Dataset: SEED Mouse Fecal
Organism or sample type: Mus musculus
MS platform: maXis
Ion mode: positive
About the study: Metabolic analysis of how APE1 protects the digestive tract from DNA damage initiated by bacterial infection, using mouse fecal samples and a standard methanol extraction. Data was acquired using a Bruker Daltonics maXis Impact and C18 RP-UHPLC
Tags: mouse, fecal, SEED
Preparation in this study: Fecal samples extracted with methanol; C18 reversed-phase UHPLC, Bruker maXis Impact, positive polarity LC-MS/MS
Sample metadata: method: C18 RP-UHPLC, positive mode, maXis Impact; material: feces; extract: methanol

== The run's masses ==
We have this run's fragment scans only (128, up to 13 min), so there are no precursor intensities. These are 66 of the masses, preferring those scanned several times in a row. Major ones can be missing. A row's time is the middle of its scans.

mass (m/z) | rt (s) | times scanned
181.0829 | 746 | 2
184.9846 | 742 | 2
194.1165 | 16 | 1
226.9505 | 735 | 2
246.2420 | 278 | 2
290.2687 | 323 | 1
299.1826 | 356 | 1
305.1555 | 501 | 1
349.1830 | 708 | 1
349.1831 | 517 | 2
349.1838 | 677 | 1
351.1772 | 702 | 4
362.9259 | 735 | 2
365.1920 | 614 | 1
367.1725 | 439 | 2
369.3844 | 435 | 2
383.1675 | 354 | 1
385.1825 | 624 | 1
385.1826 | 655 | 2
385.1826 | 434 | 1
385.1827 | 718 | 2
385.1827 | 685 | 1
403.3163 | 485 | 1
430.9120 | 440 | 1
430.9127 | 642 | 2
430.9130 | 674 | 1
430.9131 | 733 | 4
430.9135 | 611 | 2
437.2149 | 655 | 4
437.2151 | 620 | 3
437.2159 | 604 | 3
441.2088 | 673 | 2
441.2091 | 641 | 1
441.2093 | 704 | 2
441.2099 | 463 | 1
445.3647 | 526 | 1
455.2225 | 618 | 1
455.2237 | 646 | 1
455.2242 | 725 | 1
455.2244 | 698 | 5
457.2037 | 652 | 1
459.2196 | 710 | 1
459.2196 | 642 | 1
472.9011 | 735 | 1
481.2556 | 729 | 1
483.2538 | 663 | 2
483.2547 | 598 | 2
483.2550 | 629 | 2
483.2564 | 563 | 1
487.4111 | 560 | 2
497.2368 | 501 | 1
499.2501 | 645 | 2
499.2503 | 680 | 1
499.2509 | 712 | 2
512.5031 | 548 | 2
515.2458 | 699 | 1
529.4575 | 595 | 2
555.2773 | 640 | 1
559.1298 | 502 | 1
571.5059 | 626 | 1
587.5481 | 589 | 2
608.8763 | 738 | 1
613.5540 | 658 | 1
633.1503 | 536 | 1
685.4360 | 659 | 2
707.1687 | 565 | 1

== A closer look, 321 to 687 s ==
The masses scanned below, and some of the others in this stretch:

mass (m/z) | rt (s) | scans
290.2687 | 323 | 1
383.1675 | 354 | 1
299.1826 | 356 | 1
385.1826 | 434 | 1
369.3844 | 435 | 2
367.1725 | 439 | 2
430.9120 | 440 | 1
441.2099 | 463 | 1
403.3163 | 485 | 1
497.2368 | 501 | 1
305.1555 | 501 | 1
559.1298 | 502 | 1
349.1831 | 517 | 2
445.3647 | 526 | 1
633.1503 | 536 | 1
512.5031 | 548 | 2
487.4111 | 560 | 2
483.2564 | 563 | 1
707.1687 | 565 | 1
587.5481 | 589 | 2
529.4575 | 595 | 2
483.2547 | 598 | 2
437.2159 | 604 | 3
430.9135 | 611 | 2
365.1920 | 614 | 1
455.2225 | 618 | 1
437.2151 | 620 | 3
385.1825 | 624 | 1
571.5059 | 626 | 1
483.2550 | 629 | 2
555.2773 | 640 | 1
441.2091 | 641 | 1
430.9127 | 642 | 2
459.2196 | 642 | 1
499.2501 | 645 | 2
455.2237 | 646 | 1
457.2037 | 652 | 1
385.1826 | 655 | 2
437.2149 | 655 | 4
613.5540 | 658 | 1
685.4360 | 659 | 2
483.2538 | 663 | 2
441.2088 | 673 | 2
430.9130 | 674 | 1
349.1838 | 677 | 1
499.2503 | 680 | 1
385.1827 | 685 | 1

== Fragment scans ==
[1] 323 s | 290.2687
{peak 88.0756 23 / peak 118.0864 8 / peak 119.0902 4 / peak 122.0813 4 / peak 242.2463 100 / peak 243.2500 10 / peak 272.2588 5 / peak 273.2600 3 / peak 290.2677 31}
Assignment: C16H36NO3+; most likely C16H35NO3 as [M+H]+. No structure assigned. Estimated probability 0.81. Likely class: Organonitrogen compounds.
Peaks: m/z 290.2677 C16H36NO3+ (precursor); m/z 272.2588 C16H34NO2+; m/z 242.2463 C15H32NO+; m/z 122.0813 C4H12NO3+; m/z 118.0864 C5H12NO2+; m/z 88.0756 C4H10NO+
Structure candidates for C16H35NO3 [M+H]+, most likely first: N,N-bis(2-hydroxyethyl)dodecan-1-amine oxide, CCCCCCCCCCCC[N+]([O-])(CCO)CCO: 0.46; other: 0.54

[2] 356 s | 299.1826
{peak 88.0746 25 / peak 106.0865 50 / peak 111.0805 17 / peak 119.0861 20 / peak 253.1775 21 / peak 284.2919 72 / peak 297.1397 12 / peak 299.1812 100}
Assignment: Neutral losses: CH2O2 to 253.1775. Low-mass fragments fit 119.0861 C9H11+, 106.0865 C4H12NO2+, 88.0746 C4H10NO+. No confident formula. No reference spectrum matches.

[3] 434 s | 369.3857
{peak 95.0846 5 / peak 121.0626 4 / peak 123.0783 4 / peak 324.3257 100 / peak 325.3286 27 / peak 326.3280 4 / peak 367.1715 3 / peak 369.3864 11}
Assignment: Neutral losses: C2H7N to 324.3257. Tentative formulas, best first: C23H49N2O+, score 0.12. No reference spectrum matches.

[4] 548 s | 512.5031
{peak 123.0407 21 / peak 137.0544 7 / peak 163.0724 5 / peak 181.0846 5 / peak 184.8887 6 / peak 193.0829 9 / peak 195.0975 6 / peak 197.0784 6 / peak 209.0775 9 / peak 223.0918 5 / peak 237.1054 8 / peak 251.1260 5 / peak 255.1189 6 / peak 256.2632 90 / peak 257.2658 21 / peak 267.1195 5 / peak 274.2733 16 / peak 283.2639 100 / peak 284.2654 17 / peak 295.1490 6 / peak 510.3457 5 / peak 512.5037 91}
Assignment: Ion formula probably C32H66NO3+. A better scan would help confirm this. Estimated probability 0.78.
Peaks: m/z 512.5037 C32H66NO3+ (precursor); m/z 283.2639 C18H35O2+; m/z 274.2733 C16H36NO2+; m/z 256.2632 C16H34NO+

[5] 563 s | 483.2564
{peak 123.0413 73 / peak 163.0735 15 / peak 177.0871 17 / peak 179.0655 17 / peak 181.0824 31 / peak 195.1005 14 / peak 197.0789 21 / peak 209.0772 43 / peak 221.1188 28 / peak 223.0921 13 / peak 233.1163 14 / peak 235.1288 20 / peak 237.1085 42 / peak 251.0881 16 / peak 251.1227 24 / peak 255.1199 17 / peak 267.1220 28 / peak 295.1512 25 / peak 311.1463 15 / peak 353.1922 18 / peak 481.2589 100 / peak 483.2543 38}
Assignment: Ion formula probably C23H40NaO9+. A better scan would help confirm this. Estimated probability 0.72.
Peaks: m/z 483.2543 C23H40NaO9+ (precursor); m/z 251.1227 C12H20NaO4+; m/z 163.0735 C8H12NaO2+

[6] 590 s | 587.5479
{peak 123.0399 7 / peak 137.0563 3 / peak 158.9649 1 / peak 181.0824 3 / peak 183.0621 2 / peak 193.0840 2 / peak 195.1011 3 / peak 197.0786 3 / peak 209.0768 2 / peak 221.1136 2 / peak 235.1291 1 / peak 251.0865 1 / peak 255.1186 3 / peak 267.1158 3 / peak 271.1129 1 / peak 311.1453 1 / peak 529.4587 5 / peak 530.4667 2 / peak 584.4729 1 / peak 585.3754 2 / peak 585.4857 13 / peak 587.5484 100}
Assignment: The ion is C36H72N2NaO2+. This ion alone may not settle the call.

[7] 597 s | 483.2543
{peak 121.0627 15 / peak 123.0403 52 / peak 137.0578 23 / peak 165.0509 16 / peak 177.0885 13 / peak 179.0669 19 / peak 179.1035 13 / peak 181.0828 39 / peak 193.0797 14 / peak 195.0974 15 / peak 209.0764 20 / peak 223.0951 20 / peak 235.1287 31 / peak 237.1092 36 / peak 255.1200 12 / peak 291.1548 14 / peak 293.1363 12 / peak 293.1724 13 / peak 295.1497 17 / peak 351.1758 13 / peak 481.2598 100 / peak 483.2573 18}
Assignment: Ion formula probably C23H40NaO9+. A better scan would help confirm this. Estimated probability 0.65.
Peaks: m/z 483.2573 C23H40NaO9+ (precursor); m/z 351.1758 C17H28NaO6+; m/z 293.1363 C14H22NaO5+; m/z 291.1548 C15H24NaO4+

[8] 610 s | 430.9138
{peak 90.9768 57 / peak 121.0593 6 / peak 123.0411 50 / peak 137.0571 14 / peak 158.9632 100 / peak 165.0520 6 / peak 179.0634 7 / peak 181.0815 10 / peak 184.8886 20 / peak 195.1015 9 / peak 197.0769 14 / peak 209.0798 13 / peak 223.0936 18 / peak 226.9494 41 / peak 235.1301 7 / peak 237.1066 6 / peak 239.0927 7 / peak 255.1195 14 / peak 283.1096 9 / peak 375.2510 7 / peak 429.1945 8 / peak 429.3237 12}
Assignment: Likely salt cluster ion. A better scan would help confirm this. Estimated probability 0.68.

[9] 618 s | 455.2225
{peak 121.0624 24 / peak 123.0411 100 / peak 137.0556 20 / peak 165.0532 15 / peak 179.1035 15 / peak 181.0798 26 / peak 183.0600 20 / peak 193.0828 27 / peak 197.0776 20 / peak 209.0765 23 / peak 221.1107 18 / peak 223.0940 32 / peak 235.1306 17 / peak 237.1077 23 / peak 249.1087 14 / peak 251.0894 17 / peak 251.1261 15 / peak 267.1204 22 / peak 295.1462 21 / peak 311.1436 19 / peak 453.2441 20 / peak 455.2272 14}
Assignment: C21H36NaO9+; most likely C21H36O9 as [M+Na]+. No structure assigned. A better scan would help confirm this. Estimated probability 0.74.
Peaks: m/z 455.2272 C21H36NaO9+ (precursor); m/z 311.1436 C14H24NaO6+; m/z 251.0894 C11H16NaO5+; m/z 249.1087 C12H18NaO4+

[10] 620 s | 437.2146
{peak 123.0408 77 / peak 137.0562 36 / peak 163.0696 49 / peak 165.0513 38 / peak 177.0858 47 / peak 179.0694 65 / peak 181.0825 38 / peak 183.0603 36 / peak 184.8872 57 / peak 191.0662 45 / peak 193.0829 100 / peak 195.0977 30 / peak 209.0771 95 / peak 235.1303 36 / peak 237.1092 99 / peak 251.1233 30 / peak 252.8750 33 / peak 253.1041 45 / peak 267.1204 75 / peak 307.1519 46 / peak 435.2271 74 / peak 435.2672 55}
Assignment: C21H34NaO8+; most likely C21H34O8 as [M+Na]+. No structure assigned. A better scan would help confirm this. Estimated probability 0.87.
Peaks: m/z 253.1041 C11H18NaO5+; m/z 251.1233 C12H20NaO4+; m/z 191.0662 C9H12NaO3+

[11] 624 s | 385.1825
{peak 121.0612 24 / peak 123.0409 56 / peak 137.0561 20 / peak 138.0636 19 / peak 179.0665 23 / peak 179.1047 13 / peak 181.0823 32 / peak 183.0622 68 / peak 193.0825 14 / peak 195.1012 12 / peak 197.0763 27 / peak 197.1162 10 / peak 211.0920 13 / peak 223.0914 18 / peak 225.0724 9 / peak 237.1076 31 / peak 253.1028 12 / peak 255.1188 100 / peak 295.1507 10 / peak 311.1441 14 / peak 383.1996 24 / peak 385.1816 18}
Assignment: Ion formula probably C17H30NaO8+. Estimated probability 0.60.
Peaks: m/z 385.1816 C17H30NaO8+ (precursor); m/z 311.1441 C14H24NaO6+; m/z 253.1028 C11H18NaO5+; m/z 225.0724 C9H14NaO5+; m/z 211.0920 C9H16NaO4+

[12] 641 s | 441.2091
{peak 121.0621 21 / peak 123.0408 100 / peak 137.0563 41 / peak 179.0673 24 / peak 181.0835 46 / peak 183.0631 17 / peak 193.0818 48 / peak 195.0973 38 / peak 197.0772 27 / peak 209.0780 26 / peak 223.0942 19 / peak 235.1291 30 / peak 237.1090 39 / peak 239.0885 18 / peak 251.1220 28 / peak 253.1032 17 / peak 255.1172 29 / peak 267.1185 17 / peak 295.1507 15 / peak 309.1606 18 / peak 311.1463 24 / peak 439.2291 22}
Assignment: C20H34NaO9+; most likely C20H34O9 as [M+Na]+. No structure assigned. A better scan would help confirm this. Estimated probability 0.73.
Peaks: m/z 253.1032 C11H18NaO5+; m/z 239.0885 C10H16NaO5+

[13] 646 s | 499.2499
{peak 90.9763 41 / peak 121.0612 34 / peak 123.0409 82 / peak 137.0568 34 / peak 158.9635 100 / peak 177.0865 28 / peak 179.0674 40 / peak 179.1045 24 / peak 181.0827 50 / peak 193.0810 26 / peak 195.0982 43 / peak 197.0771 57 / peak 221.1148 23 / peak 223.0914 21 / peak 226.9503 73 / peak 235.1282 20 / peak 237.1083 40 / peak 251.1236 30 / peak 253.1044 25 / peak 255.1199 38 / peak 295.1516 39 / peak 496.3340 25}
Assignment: Ion formula probably C23H40NaO10+. Estimated probability 0.75.
Peaks: m/z 251.1236 C12H20NaO4+

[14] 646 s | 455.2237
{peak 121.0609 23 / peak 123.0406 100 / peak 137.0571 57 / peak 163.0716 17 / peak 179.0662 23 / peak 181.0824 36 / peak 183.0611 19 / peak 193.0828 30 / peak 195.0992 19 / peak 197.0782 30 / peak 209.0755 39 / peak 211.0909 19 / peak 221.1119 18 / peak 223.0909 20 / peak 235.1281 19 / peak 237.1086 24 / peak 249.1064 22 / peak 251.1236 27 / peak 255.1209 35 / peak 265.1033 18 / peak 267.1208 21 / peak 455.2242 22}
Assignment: C21H36NaO9+; most likely C21H36O9 as [M+Na]+. No structure assigned. A better scan would help confirm this. Estimated probability 0.75.
Peaks: m/z 455.2242 C21H36NaO9+ (precursor); m/z 265.1033 C12H18NaO5+; m/z 251.1236 C12H20NaO4+; m/z 163.0716 C8H12NaO2+

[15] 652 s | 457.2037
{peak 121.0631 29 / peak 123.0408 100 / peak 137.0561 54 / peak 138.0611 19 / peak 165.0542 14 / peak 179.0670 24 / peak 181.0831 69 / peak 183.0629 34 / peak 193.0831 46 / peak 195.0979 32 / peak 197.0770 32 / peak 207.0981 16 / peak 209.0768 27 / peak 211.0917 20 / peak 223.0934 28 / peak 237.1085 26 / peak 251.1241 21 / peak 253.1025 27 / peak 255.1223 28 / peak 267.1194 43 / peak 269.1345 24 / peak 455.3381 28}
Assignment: Ion formula probably C20H34NaO10+. This spectrum alone may not be enough to confirm it. Estimated probability 0.61.
Peaks: m/z 269.1345 C12H22NaO5+; m/z 253.1025 C11H18NaO5+; m/z 251.1241 C12H20NaO4+; m/z 211.0917 C9H16NaO4+; m/z 207.0981 C10H16NaO3+

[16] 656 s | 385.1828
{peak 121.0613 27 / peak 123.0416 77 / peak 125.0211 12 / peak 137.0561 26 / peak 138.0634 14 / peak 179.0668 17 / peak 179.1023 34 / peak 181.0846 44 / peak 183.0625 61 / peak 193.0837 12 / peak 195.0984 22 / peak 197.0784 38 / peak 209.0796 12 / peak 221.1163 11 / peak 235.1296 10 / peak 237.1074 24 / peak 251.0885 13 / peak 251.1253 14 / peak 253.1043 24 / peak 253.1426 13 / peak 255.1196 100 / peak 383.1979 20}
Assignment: Ion formula probably C17H30NaO8+. Estimated probability 0.60.
Peaks: m/z 253.1043 C11H18NaO5+; m/z 251.0885 C11H16NaO5+; m/z 125.0211 C4H6NaO3+

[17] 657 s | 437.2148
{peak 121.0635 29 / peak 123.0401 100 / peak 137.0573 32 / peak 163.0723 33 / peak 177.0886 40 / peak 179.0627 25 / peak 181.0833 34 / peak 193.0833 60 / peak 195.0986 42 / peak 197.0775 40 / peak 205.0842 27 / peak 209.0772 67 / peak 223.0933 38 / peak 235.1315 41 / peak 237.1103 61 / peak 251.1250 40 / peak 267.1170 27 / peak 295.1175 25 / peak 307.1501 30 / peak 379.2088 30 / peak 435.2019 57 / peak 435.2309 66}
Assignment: Ion formula probably C21H34NaO8+. This ion alone may not settle the call. Estimated probability 0.61.
Peaks: m/z 307.1501 C15H24NaO5+; m/z 163.0723 C8H12NaO2+

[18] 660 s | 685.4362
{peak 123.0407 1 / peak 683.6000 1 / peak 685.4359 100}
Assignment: The ion is C42H63NaO4P+. This ion alone may not settle the call.

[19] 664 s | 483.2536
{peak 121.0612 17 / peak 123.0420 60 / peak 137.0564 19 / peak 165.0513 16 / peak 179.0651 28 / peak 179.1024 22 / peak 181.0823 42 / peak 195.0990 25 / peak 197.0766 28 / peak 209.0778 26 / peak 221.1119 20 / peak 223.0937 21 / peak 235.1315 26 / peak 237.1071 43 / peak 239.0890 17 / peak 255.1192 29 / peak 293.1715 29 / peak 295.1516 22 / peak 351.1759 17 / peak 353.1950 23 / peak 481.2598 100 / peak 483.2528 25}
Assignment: Ion formula probably C23H40NaO9+. A better scan would help confirm this. Estimated probability 0.61.
Peaks: m/z 483.2528 C23H40NaO9+ (precursor); m/z 351.1759 C17H28NaO6+

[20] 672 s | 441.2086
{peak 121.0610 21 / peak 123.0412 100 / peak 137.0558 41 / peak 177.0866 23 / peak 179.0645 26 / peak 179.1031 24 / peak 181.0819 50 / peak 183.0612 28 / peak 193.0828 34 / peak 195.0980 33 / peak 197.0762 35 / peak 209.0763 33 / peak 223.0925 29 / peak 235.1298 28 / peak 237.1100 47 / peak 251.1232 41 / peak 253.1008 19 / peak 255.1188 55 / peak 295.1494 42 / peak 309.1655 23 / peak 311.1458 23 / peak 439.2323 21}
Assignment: Ion formula probably C20H34NaO9+. A better scan would help confirm this. Estimated probability 0.60.
Peaks: m/z 309.1655 C15H26NaO5+; m/z 251.1232 C12H20NaO4+

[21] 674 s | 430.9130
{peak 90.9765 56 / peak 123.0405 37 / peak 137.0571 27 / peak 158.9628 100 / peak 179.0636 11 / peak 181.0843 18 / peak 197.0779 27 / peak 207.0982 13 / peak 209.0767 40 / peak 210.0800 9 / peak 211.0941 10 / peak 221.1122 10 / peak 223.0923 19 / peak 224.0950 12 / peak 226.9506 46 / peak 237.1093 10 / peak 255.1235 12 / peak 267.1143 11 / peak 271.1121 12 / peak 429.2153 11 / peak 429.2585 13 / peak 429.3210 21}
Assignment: Likely salt cluster ion. A better scan would help confirm this. Estimated probability 0.73.

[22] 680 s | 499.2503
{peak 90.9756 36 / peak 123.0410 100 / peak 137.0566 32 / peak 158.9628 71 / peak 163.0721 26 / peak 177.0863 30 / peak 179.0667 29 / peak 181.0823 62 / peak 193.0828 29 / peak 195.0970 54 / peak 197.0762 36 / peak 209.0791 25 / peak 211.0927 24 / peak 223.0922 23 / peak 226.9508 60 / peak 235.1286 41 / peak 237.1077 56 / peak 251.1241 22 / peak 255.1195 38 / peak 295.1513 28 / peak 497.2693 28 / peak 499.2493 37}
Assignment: Ion formula probably C23H40NaO10+. Estimated probability 0.75.
Peaks: m/z 499.2493 C23H40NaO10+ (precursor); m/z 251.1241 C12H20NaO4+; m/z 211.0927 C9H16NaO4+; m/z 163.0721 C8H12NaO2+

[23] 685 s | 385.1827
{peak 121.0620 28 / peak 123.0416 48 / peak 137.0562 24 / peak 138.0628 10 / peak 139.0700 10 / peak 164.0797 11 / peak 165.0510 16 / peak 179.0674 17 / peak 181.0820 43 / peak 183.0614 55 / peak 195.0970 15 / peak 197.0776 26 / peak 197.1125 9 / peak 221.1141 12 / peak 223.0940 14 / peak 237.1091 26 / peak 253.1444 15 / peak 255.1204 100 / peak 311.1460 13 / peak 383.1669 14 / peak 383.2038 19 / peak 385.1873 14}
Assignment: Ion formula probably C17H30NaO8+. Estimated probability 0.60.
Peaks: m/z 385.1873 C17H30NaO8+ (precursor); m/z 253.1444 C14H21O4+; m/z 197.1125 C9H18NaO3+

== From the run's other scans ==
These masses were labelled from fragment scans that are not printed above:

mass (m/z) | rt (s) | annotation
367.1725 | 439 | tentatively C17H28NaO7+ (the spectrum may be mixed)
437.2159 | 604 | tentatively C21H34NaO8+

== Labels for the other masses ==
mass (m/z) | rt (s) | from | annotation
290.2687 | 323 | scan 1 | probably C16H35NO3 [M+H]+
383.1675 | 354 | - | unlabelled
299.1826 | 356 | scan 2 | unlabelled
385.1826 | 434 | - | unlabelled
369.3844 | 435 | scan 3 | unlabelled
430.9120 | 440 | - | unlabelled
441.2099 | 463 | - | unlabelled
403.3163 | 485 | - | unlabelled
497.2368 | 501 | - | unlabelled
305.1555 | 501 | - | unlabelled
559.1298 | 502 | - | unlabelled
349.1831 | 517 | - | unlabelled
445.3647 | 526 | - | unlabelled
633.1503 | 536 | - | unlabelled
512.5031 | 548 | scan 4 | tentatively C32H66NO3+
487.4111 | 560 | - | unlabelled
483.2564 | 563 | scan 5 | tentatively C23H40NaO9+
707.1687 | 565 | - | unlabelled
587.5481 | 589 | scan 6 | probably C36H72N2NaO2+
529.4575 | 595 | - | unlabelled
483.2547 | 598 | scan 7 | tentatively C23H40NaO9+
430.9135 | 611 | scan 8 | probably a salt cluster ion
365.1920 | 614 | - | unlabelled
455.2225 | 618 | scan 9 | probably C21H36O9 [M+Na]+
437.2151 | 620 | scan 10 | probably C21H34O8 [M+Na]+
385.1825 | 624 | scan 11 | tentatively C17H30NaO8+
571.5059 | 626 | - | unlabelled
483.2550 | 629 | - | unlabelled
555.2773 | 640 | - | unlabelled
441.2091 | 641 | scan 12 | probably C20H34O9 [M+Na]+
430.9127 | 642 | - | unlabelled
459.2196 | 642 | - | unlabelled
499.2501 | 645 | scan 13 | tentatively C23H40NaO10+
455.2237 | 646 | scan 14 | probably C21H36O9 [M+Na]+
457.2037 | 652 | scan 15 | tentatively C20H34NaO10+
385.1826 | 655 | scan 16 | tentatively C17H30NaO8+
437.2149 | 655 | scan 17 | tentatively C21H34NaO8+
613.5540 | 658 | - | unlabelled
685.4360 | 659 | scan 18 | probably C42H63NaO4P+
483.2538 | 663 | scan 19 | tentatively C23H40NaO9+
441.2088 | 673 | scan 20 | tentatively C20H34NaO9+
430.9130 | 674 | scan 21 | probably a salt cluster ion
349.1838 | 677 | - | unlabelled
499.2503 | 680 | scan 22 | tentatively C23H40NaO10+
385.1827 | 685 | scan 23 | tentatively C17H30NaO8+